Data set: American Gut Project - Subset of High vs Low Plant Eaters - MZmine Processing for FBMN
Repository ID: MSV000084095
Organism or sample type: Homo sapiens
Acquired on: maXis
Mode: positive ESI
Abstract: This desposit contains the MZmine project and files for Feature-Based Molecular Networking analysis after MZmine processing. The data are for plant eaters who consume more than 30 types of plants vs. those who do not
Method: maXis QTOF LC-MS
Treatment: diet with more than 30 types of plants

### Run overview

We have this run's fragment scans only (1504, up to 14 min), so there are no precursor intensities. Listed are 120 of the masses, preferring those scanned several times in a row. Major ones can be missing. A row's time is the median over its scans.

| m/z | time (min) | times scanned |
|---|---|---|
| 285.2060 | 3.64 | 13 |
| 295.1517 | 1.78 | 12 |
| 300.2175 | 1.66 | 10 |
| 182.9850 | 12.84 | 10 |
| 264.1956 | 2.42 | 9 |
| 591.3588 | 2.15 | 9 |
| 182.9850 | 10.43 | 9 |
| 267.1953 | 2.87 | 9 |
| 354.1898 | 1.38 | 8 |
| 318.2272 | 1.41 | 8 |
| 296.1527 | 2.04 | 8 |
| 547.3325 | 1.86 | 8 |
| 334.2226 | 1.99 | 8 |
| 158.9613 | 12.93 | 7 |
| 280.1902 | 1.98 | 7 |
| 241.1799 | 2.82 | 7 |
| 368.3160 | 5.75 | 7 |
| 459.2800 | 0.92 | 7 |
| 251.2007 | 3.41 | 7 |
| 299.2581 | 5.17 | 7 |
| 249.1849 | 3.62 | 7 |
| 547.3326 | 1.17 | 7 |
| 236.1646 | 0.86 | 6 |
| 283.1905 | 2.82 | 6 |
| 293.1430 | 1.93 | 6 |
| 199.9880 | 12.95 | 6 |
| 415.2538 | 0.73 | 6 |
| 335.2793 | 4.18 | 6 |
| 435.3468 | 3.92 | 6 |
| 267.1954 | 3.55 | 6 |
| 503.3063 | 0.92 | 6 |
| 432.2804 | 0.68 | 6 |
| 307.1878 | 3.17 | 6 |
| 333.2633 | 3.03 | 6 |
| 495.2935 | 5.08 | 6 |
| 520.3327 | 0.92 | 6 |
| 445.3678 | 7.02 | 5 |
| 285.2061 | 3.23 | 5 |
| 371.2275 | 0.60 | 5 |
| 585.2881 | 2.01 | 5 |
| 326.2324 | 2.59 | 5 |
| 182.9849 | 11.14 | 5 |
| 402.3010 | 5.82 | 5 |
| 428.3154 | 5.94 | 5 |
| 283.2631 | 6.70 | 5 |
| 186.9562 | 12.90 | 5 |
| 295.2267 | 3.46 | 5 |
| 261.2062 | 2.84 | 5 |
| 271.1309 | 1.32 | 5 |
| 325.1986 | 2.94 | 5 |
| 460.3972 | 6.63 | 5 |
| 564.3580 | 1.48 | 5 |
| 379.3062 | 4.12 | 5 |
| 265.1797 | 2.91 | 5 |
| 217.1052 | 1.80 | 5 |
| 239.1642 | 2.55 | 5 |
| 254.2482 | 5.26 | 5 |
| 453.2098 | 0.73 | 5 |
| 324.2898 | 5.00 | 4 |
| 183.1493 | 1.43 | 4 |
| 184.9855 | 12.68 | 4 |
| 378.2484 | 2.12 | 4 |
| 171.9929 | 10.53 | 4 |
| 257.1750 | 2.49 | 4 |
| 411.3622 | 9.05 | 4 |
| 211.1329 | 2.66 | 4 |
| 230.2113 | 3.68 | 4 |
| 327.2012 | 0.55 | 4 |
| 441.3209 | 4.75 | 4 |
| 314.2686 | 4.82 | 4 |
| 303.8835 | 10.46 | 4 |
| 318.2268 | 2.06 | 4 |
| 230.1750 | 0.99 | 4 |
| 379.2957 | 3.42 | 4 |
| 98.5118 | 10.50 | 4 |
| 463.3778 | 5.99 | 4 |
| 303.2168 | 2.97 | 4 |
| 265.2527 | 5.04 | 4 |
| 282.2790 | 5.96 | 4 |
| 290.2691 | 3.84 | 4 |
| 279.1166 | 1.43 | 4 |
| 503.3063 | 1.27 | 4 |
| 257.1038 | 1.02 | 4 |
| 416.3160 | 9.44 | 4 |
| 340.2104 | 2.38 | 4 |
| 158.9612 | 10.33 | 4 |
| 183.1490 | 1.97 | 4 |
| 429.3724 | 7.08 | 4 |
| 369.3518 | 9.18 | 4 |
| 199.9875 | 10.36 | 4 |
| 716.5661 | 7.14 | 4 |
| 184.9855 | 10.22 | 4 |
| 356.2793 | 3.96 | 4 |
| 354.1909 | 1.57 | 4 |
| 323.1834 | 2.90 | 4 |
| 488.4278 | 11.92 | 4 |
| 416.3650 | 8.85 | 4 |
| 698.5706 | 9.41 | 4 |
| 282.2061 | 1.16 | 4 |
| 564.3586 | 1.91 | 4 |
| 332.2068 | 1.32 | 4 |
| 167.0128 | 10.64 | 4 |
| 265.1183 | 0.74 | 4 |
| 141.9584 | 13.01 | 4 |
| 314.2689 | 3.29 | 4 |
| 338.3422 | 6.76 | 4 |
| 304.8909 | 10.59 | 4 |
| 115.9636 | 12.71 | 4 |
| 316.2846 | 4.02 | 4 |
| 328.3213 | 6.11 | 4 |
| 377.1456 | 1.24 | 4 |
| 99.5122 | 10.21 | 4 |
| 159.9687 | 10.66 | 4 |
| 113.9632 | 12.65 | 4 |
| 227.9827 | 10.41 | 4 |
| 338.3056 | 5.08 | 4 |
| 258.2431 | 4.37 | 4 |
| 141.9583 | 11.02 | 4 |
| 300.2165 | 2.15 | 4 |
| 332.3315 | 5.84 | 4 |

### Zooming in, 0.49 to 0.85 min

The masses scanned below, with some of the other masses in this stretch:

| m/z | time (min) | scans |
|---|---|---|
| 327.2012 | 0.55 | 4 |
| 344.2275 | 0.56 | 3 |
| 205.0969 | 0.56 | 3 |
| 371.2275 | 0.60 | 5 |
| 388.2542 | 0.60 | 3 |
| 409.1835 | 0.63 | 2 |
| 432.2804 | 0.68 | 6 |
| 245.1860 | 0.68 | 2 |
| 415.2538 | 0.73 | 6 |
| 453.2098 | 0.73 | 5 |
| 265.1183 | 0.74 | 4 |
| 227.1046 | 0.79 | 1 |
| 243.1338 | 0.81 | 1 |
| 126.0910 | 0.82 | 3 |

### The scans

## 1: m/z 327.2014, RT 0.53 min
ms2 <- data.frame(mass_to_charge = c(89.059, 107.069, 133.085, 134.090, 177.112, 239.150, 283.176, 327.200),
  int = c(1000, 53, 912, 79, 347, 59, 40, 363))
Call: heptaethylene glycol, OCCOCCOCCOCCOCCOCCOCCO or a close isomer (C14H30O8, [M+H]+). Class: Organooxygen compounds.
Structure candidates for C14H30O8 [M+H]+, most likely first: heptaethylene glycol, OCCOCCOCCOCCOCCOCCOCCO: 50%; something else: 50%
Peaks: 89.059: C4H9O2+; 107.069: C4H11O3+; 133.085: C6H13O3+; 177.112: C8H17O4+; 327.200: precursor

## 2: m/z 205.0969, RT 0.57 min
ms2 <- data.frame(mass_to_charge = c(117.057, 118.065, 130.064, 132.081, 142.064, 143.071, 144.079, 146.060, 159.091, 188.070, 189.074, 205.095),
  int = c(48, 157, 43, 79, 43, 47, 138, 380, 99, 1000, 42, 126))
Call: Neutral formula C11H12N2O2 ([M+H]+); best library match Tryptophan, SMILES NC(Cc1c[nH]c2ccccc12)C(=O)O. Ambiguous: O=C(O)CNCc1c[nH]c2ccccc12 fits too. Compound class: Indoles and derivatives.
Peaks: 118.065: C8H8N+ (loss of C3H5NO2); 130.064: C9H8N+ (loss of C2H5NO2); 132.081: C9H10N+ (loss of C2H3NO2); 142.064: C10H8N+ (loss of CH5NO2); 146.060: C9H8NO+ (loss of C2H5NO); 159.091: C10H11N2+ (loss of CH2O2); 188.070: C11H10NO2+ (loss of NH3); 205.095: precursor

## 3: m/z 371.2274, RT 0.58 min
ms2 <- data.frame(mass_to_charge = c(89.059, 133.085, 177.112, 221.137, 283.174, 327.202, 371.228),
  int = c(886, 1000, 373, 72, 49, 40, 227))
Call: Composition C16H35O9+; not identified further. Class: Organooxygen compounds.
Peaks: 89.059: C4H9O2+; 133.085: C6H13O3+; 177.112: C8H17O4+; 221.137: C10H21O5+; 283.174: C12H27O7+ (loss of C4H8O2); 327.202: C14H31O8+ (loss of C2H4O); 371.228: precursor

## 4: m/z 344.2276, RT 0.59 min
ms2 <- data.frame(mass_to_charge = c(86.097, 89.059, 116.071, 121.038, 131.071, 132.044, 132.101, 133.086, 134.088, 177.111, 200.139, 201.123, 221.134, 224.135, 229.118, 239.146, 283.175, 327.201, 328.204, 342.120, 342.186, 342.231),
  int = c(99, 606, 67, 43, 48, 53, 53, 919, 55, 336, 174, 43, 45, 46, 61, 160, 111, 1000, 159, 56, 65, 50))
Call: Elutes with scan 1, and the two masses fit one molecule, C14H30O8, as [M+H]+ there and [M+NH4]+ here. Tentatively heptaethylene glycol, OCCOCCOCCOCCOCCOCCOCCO (C14H30O8, [M+NH4]+).
Structure candidates for C14H30O8 [M+NH4]+, most likely first: heptaethylene glycol, OCCOCCOCCOCCOCCOCCOCCO: 67%; something else: 33%
Peaks: 89.059: C4H9O2+; 131.071: C6H11O3+; 133.086: C6H13O3+; 177.111: C8H17O4+; 283.175: C12H27O7+ (loss of C2H7NO); 327.201: C14H31O8+ (loss of NH3)

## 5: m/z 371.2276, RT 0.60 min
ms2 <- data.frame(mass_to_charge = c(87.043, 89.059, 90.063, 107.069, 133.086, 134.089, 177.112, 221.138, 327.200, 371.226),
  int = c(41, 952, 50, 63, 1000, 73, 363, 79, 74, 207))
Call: Composition C16H35O9+; not identified further.
Peaks: 87.043: C4H7O2+; 89.059: C4H9O2+; 107.069: C4H11O3+; 133.086: C6H13O3+; 177.112: C8H17O4+; 221.138: C10H21O5+; 327.200: C14H31O8+ (loss of C2H4O); 371.226: precursor

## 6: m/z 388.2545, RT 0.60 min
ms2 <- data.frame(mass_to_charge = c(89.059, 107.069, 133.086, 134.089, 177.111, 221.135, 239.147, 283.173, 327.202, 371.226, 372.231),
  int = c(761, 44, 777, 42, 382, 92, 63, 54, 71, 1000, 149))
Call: Octaethylene glycol, OCCOCCOCCOCCOCCOCCOCCOCCO; C16H34O9, [M+NH4]+. No standard was run.
Structure candidates for C16H34O9 [M+NH4]+, most likely first: Octaethylene glycol, OCCOCCOCCOCCOCCOCCOCCOCCO: 90%; something else: 10%
Peaks: 89.059: C4H9O2+ (piece *CCOCCO); 133.086: C6H13O3+ (piece *CCOCCOCCO); 177.111: C8H17O4+ (piece *CCOCCOCCOCCO); 327.202: C14H31O8+ (piece *OCCOCCOCCOCCOCCOCCOCCO); 371.226: C16H35O9+ (loss of NH3)

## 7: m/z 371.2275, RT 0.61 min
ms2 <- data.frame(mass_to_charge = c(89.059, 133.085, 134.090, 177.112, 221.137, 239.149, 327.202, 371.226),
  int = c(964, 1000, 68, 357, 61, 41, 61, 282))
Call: Elutes with scan 6, and together they fit one molecule, C16H34O9, as [M+NH4]+ there and [M+H]+ here. So this ion is probably C16H35O9+.
Peaks: 89.059: C4H9O2+; 133.085: C6H13O3+; 177.112: C8H17O4+; 221.137: C10H21O5+; 239.149: C10H23O6+; 327.202: C14H31O8+ (loss of C2H4O); 371.226: precursor

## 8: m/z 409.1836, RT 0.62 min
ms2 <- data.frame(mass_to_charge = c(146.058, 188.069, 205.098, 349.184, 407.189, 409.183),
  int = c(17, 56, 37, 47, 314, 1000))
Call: Appears at about the same time as scan 6, and together they fit one molecule, C16H34O9, as [M+NH4]+ there and [M+K]+ here. Without that clue: Best ion formula, uncertain: C19H30NaO8+. The call may need more than this one scan.

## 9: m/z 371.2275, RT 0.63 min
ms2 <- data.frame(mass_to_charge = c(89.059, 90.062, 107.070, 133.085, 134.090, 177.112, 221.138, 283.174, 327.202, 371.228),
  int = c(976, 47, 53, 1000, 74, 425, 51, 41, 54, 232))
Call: Elutes with scan 6, and together they fit one molecule, C16H34O9, as [M+NH4]+ there and [M+H]+ here. That would make the ion C16H35O9+.
Peaks: 89.059: C4H9O2+; 107.070: C4H11O3+; 133.085: C6H13O3+; 177.112: C8H17O4+; 221.138: C10H21O5+; 283.174: C12H27O7+ (loss of C4H8O2); 327.202: C14H31O8+ (loss of C2H4O); 371.228: precursor

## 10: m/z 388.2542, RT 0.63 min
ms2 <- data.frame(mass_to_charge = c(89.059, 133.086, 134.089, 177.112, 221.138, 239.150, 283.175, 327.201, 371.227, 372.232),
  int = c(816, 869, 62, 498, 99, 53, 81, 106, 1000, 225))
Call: Octaethylene glycol, OCCOCCOCCOCCOCCOCCOCCOCCO; C16H34O9, [M+NH4]+. No standard was run. Class: Organooxygen compounds.
Structure candidates for C16H34O9 [M+NH4]+, most likely first: Octaethylene glycol, OCCOCCOCCOCCOCCOCCOCCOCCO: 90%; something else: 10%
Peaks: 89.059: C4H9O2+ (piece *CCOCCO); 133.086: C6H13O3+ (piece *CCOCCOCCO); 177.112: C8H17O4+ (piece *CCOCCOCCOCCO); 283.175: C12H27O7+ (piece *OCCOCCOCCOCCOCCOCCO); 327.201: C14H31O8+ (piece *OCCOCCOCCOCCOCCOCCOCCO); 371.227: C16H35O9+ (loss of NH3)

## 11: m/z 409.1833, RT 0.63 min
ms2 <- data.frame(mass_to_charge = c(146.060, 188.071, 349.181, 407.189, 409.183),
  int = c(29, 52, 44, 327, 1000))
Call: Comes out with scan 6, and the two masses fit one molecule, C16H34O9, as [M+NH4]+ there and [M+K]+ here. Going by this scan only: Best ion formula, uncertain: C19H30NaO8+. The call may need more than this one scan.

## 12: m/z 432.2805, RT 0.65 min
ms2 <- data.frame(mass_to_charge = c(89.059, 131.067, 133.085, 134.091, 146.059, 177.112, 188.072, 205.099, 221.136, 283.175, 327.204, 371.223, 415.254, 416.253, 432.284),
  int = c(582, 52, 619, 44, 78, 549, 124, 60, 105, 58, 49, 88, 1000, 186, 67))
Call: [M+NH4]+ of C18H38O10, probably Nonaethylene glycol, OCCOCCOCCOCCOCCOCCOCCOCCOCCO. Class: Organooxygen compounds.
Structure candidates for C18H38O10 [M+NH4]+, most likely first: Nonaethylene glycol, OCCOCCOCCOCCOCCOCCOCCOCCOCCO: 85%; something else: 15%
Peaks: 89.059: C4H9O2+ (piece *CCOCCO); 177.112: C8H17O4+ (piece *CCOCCOCCOCCO); 283.175: C12H27O7+ (piece *OCCOCCOCCOCCOCCOCCO); 415.254: C18H39O10+ (loss of NH3); 432.284: precursor

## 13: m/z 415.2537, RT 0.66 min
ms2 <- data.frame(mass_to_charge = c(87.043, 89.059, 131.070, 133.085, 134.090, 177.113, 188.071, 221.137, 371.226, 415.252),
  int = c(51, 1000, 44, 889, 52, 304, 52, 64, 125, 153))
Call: Appears at about the same time as scan 12, and together they fit one molecule, C18H38O10, as [M+NH4]+ there and [M+H]+ here. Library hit: Nonaethylene glycol; C18H38O10; [M+H]+; OCCOCCOCCOCCOCCOCCOCCOCCOCCO.
Peaks: 87.043: C4H7O2+; 89.059: C4H9O2+ (piece *CCOCCO); 131.070: C6H11O3+; 133.085: C6H13O3+ (piece *CCOCCOCCO); 221.137: C10H21O5+ (piece *CCOCCOCCOCCOCCO); 371.226: C16H35O9+ (loss of C2H4O); 415.252: precursor

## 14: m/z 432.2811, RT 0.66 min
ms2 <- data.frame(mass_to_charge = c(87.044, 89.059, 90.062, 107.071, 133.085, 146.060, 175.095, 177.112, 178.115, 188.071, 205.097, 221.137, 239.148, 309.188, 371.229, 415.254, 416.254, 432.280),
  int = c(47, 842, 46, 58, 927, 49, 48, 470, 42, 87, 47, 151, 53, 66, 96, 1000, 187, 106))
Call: [M+NH4]+ of C18H38O10, probably Nonaethylene glycol, OCCOCCOCCOCCOCCOCCOCCOCCOCCO. Class: Organooxygen compounds.
Structure candidates for C18H38O10 [M+NH4]+, most likely first: Nonaethylene glycol, OCCOCCOCCOCCOCCOCCOCCOCCOCCO: 85%; something else: 15%
Peaks: 87.044: C4H7O2+; 89.059: C4H9O2+ (piece *CCOCCO); 107.071: C4H11O3+ (piece *OCCOCCO); 133.085: C6H13O3+ (piece *CCOCCOCCO); 175.095: C8H15O4+; 177.112: C8H17O4+ (piece *CCOCCOCCOCCO); 188.071: C11H10NO2+; 221.137: C10H21O5+ (piece *CCOCCOCCOCCOCCO); 239.148: C10H23O6+ (piece *OCCOCCOCCOCCOCCO); 415.254: C18H39O10+ (loss of NH3); 432.280: precursor

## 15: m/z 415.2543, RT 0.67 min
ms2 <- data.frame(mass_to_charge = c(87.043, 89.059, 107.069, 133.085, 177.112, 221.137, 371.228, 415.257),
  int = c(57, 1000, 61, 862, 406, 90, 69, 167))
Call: Comes out with scan 12, and the two masses fit one molecule, C18H38O10, as [M+NH4]+ there and [M+H]+ here. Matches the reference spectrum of Nonaethylene glycol. Formula C18H38O10, ion [M+H]+, structure OCCOCCOCCOCCOCCOCCOCCOCCOCCO. (Organooxygen compounds).
Peaks: 87.043: C4H7O2+; 89.059: C4H9O2+ (piece *CCOCCO); 107.069: C4H11O3+ (piece *OCCOCCO); 133.085: C6H13O3+ (piece *CCOCCOCCO); 177.112: C8H17O4+ (piece *CCOCCOCCOCCO); 221.137: C10H21O5+ (piece *CCOCCOCCOCCOCCO); 371.228: C16H35O9+ (loss of C2H4O); 415.257: precursor

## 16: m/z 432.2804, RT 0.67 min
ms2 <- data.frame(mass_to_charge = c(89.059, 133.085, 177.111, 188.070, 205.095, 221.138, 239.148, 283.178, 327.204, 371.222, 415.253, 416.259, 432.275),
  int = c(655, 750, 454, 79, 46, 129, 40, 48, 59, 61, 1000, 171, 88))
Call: [M+NH4]+ of C18H38O10, probably Nonaethylene glycol, OCCOCCOCCOCCOCCOCCOCCOCCOCCO.
Structure candidates for C18H38O10 [M+NH4]+, most likely first: Nonaethylene glycol, OCCOCCOCCOCCOCCOCCOCCOCCOCCO: 84%; something else: 16%
Peaks: 89.059: C4H9O2+ (piece *CCOCCO); 133.085: C6H13O3+ (piece *CCOCCOCCO); 177.111: C8H17O4+ (piece *CCOCCOCCOCCO); 188.070: C11H10NO2+; 221.138: C10H21O5+ (piece *CCOCCOCCOCCOCCO); 239.148: C10H23O6+ (piece *OCCOCCOCCOCCOCCO); 415.253: C18H39O10+ (loss of NH3); 432.275: precursor

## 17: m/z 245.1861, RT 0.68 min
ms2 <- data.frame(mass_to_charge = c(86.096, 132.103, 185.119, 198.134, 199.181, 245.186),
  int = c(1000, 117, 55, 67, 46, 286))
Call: Ion C12H25N2O3+, likely [M+H]+ of C12H24N2O3; structure open. Class: Carboxylic acids and derivatives. A better scan would help confirm this.
Structure candidates for C12H24N2O3 [M+H]+, most likely first: Leucylleucine, CC(C)CC(N)C(=O)NC(CC(C)C)C(=O)O: 11%; H-Leu-Ile-OH, CCC(C)C(NC(=O)C(N)CC(C)C)C(=O)O: 8%; H-Ile-Leu-OH, CCC(C)C(N)C(=O)NC(CC(C)C)C(=O)O: 4%; something else: 77%
Peaks: 86.096: C5H12N+; 245.186: precursor

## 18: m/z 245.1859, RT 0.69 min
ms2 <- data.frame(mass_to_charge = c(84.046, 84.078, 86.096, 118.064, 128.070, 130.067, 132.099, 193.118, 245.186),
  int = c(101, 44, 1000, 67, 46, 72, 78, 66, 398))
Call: Ion C12H25N2O3+, likely [M+H]+ of C12H24N2O3; structure open. Class: Carboxylic acids and derivatives.
Structure candidates for C12H24N2O3 [M+H]+, most likely first: Leucylleucine, CC(C)CC(N)C(=O)NC(CC(C)C)C(=O)O: 12%; H-Leu-Ile-OH, CCC(C)C(NC(=O)C(N)CC(C)C)C(=O)O: 9%; H-Ile-Leu-OH, CCC(C)C(N)C(=O)NC(CC(C)C)C(=O)O: 4%; something else: 75%
Peaks: 86.096: C5H12N+; 118.064: C8H8N+; 128.070: C6H10NO2+; 245.186: precursor

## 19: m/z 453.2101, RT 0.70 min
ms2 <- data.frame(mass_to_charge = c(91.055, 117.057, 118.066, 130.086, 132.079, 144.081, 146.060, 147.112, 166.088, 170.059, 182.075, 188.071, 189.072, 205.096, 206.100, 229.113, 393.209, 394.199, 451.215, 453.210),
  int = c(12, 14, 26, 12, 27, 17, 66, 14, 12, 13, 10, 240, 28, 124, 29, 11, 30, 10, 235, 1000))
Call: Comes out with scan 12, and the two masses fit one molecule, C18H38O10, as [M+NH4]+ there and [M+K]+ here. That would make the ion C18H38KO10+.

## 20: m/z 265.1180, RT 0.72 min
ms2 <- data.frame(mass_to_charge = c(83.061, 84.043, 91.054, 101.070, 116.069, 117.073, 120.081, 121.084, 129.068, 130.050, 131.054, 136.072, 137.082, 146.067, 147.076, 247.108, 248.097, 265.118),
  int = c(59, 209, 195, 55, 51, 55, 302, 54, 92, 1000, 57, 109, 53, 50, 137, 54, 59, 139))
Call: By mass alone: 147.076 C5H11N2O3+, 130.050 C5H8NO3+, 91.054 C7H7+. No formula scored well. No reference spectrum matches.

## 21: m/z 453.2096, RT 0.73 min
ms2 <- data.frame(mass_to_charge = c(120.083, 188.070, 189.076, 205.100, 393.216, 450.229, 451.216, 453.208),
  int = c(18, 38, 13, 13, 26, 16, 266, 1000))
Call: Appears at about the same time as scan 12, and the two masses fit one molecule, C18H38O10, as [M+NH4]+ there and [M+K]+ here. That would make the ion C18H38KO10+.

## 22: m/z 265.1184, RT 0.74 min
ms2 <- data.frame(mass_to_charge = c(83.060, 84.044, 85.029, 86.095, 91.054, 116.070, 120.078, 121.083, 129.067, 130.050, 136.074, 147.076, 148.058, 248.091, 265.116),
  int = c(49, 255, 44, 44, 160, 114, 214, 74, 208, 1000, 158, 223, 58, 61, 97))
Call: C13H16N2O4, [M+H]+: Phenylacetylglutamine or an isomer (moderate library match). N=C(O)CCC(N=C(O)Cc1ccccc1)C(=O)O. Belongs to Organic acids and derivatives / Carboxylic acids and derivatives.
Peaks: 83.060: C4H7N2+; 84.044: C4H6NO+; 91.054: C7H7+; 130.050: C5H8NO3+; 147.076: C5H11N2O3+; 248.091: C13H14NO4+ (loss of NH3); 265.116: precursor

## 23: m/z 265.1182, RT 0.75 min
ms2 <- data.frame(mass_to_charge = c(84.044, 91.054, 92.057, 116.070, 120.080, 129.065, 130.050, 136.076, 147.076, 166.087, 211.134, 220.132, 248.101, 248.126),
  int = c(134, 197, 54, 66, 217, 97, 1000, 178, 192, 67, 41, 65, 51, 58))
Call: [M+H]+ of C13H16N2O4. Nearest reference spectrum Phenylacetylglutamine, C(O)(Cc1ccccc1)=NC(CCC(=N)O)C(=O)O; the fit is partial, so an isomer is as likely. Belongs to Organic acids and derivatives / Carboxylic acids and derivatives.
Peaks: 84.044: C4H6NO+; 91.054: C7H7+; 129.065: C5H9N2O2+; 130.050: C5H8NO3+; 136.076: C8H10NO+; 147.076: C5H11N2O3+

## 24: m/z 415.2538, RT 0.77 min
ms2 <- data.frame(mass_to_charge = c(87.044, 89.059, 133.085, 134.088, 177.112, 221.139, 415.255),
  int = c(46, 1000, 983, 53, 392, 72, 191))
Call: Elutes with scan 12, and together they fit one molecule, C18H38O10, as [M+NH4]+ there and [M+H]+ here. C18H38O10, seen as [M+H]+. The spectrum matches Nonaethylene glycol, OCCOCCOCCOCCOCCOCCOCCOCCOCCO (MSI level 2). Compound class: Organic oxygen compounds > Organooxygen compounds.
Peaks: 87.044: C4H7O2+; 89.059: C4H9O2+ (piece *CCOCCO); 133.085: C6H13O3+ (piece *CCOCCOCCO); 177.112: C8H17O4+ (piece *CCOCCOCCOCCO); 221.139: C10H21O5+ (piece *CCOCCOCCOCCOCCO); 415.255: precursor

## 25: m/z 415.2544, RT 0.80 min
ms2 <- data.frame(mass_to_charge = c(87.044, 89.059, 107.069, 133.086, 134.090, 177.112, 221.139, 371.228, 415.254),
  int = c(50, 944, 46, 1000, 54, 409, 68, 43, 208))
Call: Appears at about the same time as scan 12, and together they fit one molecule, C18H38O10, as [M+NH4]+ there and [M+H]+ here. Nonaethylene glycol, C18H38O10, [M+H]+, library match (level 2). SMILES OCCOCCOCCOCCOCCOCCOCCOCCOCCO. Class: Organic oxygen compounds > Organooxygen compounds.
Peaks: 87.044: C4H7O2+; 89.059: C4H9O2+ (piece *CCOCCO); 107.069: C4H11O3+ (piece *OCCOCCO); 133.086: C6H13O3+ (piece *CCOCCOCCO); 177.112: C8H17O4+ (piece *CCOCCOCCOCCO); 221.139: C10H21O5+ (piece *CCOCCOCCOCCOCCO); 371.228: C16H35O9+ (loss of C2H4O); 415.254: precursor

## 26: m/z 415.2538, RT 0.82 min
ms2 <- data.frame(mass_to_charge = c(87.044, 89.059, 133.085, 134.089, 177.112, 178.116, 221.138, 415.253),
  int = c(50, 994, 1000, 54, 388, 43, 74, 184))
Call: Appears at about the same time as scan 12, and the two masses fit one molecule, C18H38O10, as [M+NH4]+ there and [M+H]+ here. Nonaethylene glycol, C18H38O10, [M+H]+, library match (level 2). SMILES OCCOCCOCCOCCOCCOCCOCCOCCOCCO. (Organic oxygen compounds / Organooxygen compounds).
Peaks: 87.044: C4H7O2+; 89.059: C4H9O2+ (piece *CCOCCO); 133.085: C6H13O3+ (piece *CCOCCOCCO); 177.112: C8H17O4+ (piece *CCOCCOCCOCCO); 221.138: C10H21O5+ (piece *CCOCCOCCOCCOCCO); 415.253: precursor

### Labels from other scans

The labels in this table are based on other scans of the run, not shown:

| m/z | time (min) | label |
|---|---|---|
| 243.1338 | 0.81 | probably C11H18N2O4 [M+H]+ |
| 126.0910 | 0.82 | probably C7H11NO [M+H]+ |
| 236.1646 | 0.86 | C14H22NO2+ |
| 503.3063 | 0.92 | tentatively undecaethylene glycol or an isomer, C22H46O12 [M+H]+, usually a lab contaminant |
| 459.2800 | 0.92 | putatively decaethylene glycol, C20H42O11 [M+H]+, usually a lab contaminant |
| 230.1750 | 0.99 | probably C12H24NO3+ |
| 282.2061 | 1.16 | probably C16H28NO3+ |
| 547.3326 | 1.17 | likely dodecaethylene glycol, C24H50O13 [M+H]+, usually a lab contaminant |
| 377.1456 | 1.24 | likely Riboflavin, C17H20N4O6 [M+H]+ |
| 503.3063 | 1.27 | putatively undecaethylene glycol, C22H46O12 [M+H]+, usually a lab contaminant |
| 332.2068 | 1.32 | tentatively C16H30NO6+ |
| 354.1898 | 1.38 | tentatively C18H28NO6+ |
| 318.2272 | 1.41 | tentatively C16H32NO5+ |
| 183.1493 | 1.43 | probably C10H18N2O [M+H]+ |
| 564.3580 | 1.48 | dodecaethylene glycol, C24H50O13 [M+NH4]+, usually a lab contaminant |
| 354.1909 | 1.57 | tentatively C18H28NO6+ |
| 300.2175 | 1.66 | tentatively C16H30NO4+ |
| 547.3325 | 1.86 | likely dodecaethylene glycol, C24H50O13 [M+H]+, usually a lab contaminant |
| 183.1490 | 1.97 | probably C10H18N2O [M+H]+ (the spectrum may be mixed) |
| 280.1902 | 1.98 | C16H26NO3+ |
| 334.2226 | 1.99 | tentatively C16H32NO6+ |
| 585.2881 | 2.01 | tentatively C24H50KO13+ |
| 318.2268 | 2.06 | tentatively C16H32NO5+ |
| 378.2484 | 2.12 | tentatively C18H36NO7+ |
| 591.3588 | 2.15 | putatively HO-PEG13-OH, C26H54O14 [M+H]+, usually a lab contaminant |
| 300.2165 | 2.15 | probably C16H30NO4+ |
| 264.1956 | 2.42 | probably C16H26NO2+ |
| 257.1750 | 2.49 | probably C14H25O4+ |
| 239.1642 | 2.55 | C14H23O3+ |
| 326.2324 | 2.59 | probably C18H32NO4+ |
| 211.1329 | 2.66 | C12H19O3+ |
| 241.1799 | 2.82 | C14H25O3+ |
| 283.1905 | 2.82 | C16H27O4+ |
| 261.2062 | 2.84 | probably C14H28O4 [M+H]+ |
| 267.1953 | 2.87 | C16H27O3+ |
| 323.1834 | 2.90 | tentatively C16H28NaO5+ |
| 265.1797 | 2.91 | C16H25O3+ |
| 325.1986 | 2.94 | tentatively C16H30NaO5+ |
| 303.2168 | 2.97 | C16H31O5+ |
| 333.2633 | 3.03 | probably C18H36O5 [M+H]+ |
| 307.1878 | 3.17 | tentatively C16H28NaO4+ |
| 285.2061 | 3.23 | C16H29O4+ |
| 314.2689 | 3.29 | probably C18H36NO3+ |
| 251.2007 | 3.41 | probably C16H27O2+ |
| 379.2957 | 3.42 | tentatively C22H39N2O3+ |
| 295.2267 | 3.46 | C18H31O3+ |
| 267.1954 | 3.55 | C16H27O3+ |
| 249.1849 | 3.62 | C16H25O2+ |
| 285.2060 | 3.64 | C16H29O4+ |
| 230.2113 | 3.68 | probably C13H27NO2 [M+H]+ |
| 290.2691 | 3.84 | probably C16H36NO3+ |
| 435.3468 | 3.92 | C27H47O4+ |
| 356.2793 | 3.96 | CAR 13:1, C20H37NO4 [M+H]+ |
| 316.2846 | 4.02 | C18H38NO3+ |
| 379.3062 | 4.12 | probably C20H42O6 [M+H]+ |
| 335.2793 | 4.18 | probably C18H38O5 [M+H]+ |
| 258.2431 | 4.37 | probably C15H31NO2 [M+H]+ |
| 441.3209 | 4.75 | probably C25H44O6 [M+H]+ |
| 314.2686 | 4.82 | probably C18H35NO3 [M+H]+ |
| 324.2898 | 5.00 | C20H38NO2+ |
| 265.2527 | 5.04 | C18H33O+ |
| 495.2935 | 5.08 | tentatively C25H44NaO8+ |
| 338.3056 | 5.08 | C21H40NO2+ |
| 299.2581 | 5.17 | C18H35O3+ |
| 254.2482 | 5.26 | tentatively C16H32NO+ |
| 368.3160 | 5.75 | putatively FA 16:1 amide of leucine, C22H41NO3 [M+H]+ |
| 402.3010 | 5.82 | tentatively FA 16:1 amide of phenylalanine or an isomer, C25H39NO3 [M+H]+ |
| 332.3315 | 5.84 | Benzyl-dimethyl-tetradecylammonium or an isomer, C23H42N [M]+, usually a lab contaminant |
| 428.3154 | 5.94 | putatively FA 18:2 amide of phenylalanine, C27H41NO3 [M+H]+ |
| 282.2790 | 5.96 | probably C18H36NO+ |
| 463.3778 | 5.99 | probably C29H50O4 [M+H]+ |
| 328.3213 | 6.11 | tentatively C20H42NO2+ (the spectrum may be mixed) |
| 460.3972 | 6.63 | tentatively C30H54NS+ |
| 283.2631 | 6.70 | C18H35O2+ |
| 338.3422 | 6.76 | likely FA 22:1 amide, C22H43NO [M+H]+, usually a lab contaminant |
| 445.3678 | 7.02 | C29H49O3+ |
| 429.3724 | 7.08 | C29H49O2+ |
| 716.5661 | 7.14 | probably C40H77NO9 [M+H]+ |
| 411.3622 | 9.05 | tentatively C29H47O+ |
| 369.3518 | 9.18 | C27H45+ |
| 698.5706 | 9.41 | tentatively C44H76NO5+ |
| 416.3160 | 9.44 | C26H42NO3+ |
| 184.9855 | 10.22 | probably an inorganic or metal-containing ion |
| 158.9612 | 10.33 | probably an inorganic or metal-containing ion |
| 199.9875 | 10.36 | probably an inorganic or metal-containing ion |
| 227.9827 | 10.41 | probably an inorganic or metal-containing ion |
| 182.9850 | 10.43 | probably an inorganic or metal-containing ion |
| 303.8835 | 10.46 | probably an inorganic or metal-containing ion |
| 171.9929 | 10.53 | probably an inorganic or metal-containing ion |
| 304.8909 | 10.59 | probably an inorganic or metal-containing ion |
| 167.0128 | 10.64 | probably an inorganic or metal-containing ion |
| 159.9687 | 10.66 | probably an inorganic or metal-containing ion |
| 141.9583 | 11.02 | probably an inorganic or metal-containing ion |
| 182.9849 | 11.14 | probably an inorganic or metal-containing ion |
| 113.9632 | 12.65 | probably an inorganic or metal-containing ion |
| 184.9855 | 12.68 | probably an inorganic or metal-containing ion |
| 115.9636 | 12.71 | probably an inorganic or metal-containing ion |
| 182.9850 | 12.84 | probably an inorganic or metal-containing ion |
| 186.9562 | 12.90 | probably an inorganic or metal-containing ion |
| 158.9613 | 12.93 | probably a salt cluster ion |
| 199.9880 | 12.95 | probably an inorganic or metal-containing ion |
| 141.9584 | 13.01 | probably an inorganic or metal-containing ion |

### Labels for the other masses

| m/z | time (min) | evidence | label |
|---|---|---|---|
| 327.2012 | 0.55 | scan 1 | heptaethylene glycol or an isomer, C14H30O8 [M+H]+, usually a lab contaminant |
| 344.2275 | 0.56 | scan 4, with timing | probably [M+NH4]+ of the molecule that gives 327.2012 (heptaethylene glycol or an isomer), usually a lab contaminant |
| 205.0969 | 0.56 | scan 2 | putatively Tryptophan or an isomer, C11H12N2O2 [M+H]+ |
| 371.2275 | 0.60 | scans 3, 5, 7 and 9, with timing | probably [M+H]+ of the molecule that gives 388.2542 (Octaethylene glycol), usually a lab contaminant |
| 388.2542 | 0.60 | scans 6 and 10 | Octaethylene glycol, C16H34O9 [M+NH4]+, usually a lab contaminant |
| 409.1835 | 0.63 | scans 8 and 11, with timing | tentatively C19H30NaO8+, though it may just be [M+K]+ of the molecule that gives 388.2542 (Octaethylene glycol), usually a lab contaminant |
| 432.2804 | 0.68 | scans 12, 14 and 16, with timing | probably [M+NH4]+ of the molecule that gives 415.2538 (putatively Nonaethylene glycol), usually a lab contaminant |
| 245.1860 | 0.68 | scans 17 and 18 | probably C12H24N2O3 [M+H]+ |
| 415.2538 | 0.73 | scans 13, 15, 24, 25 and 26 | putatively Nonaethylene glycol, C18H38O10 [M+H]+, usually a lab contaminant |
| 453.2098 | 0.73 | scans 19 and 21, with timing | probably [M+K]+ of the molecule that gives 415.2538 (putatively Nonaethylene glycol), usually a lab contaminant |
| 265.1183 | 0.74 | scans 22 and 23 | tentatively Phenylacetylglutamine or an isomer, C13H16N2O4 [M+H]+ |
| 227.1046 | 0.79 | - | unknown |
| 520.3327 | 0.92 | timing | probably [M+NH4]+ of the molecule that gives 503.3063 (tentatively undecaethylene glycol or an isomer), usually a lab contaminant |
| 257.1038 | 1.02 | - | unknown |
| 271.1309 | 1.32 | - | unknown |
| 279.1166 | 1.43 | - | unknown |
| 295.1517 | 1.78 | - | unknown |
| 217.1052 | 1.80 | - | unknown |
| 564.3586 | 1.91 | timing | probably [M+NH4]+ of the molecule that gives 547.3325 (likely dodecaethylene glycol), usually a lab contaminant |
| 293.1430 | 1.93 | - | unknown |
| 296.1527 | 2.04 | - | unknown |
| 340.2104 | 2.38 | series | likely a PEG-type polymer or detergent, in a series with steps of C2H4O |
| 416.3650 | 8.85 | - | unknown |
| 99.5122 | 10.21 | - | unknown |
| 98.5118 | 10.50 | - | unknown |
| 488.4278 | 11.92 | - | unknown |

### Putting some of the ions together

- At 0.55 min, 2 masses probably come from one molecule, heptaethylene glycol or an isomer (C14H30O8), usually a lab contaminant: 327.2012 [M+H]+ and 344.2275 [M+NH4]+.
- At 0.60 min, 2 masses probably come from one molecule, Octaethylene glycol (C16H34O9), usually a lab contaminant: 388.2542 [M+NH4]+ and 371.2275 [M+H]+.
- At 0.73 min, 3 masses probably come from one molecule, putatively Nonaethylene glycol (C18H38O10), usually a lab contaminant: 415.2538 [M+H]+, 432.2804 [M+NH4]+ and 453.2098 [M+K]+.
- At 0.92 min, 2 masses probably come from one molecule, tentatively undecaethylene glycol or an isomer (C22H46O12), usually a lab contaminant: 503.3063 [M+H]+ and 520.3327 [M+NH4]+.
- At 1.86 min, 2 masses probably come from one molecule, likely dodecaethylene glycol (C24H50O13), usually a lab contaminant: 547.3325 [M+H]+ and 564.3586 [M+NH4]+.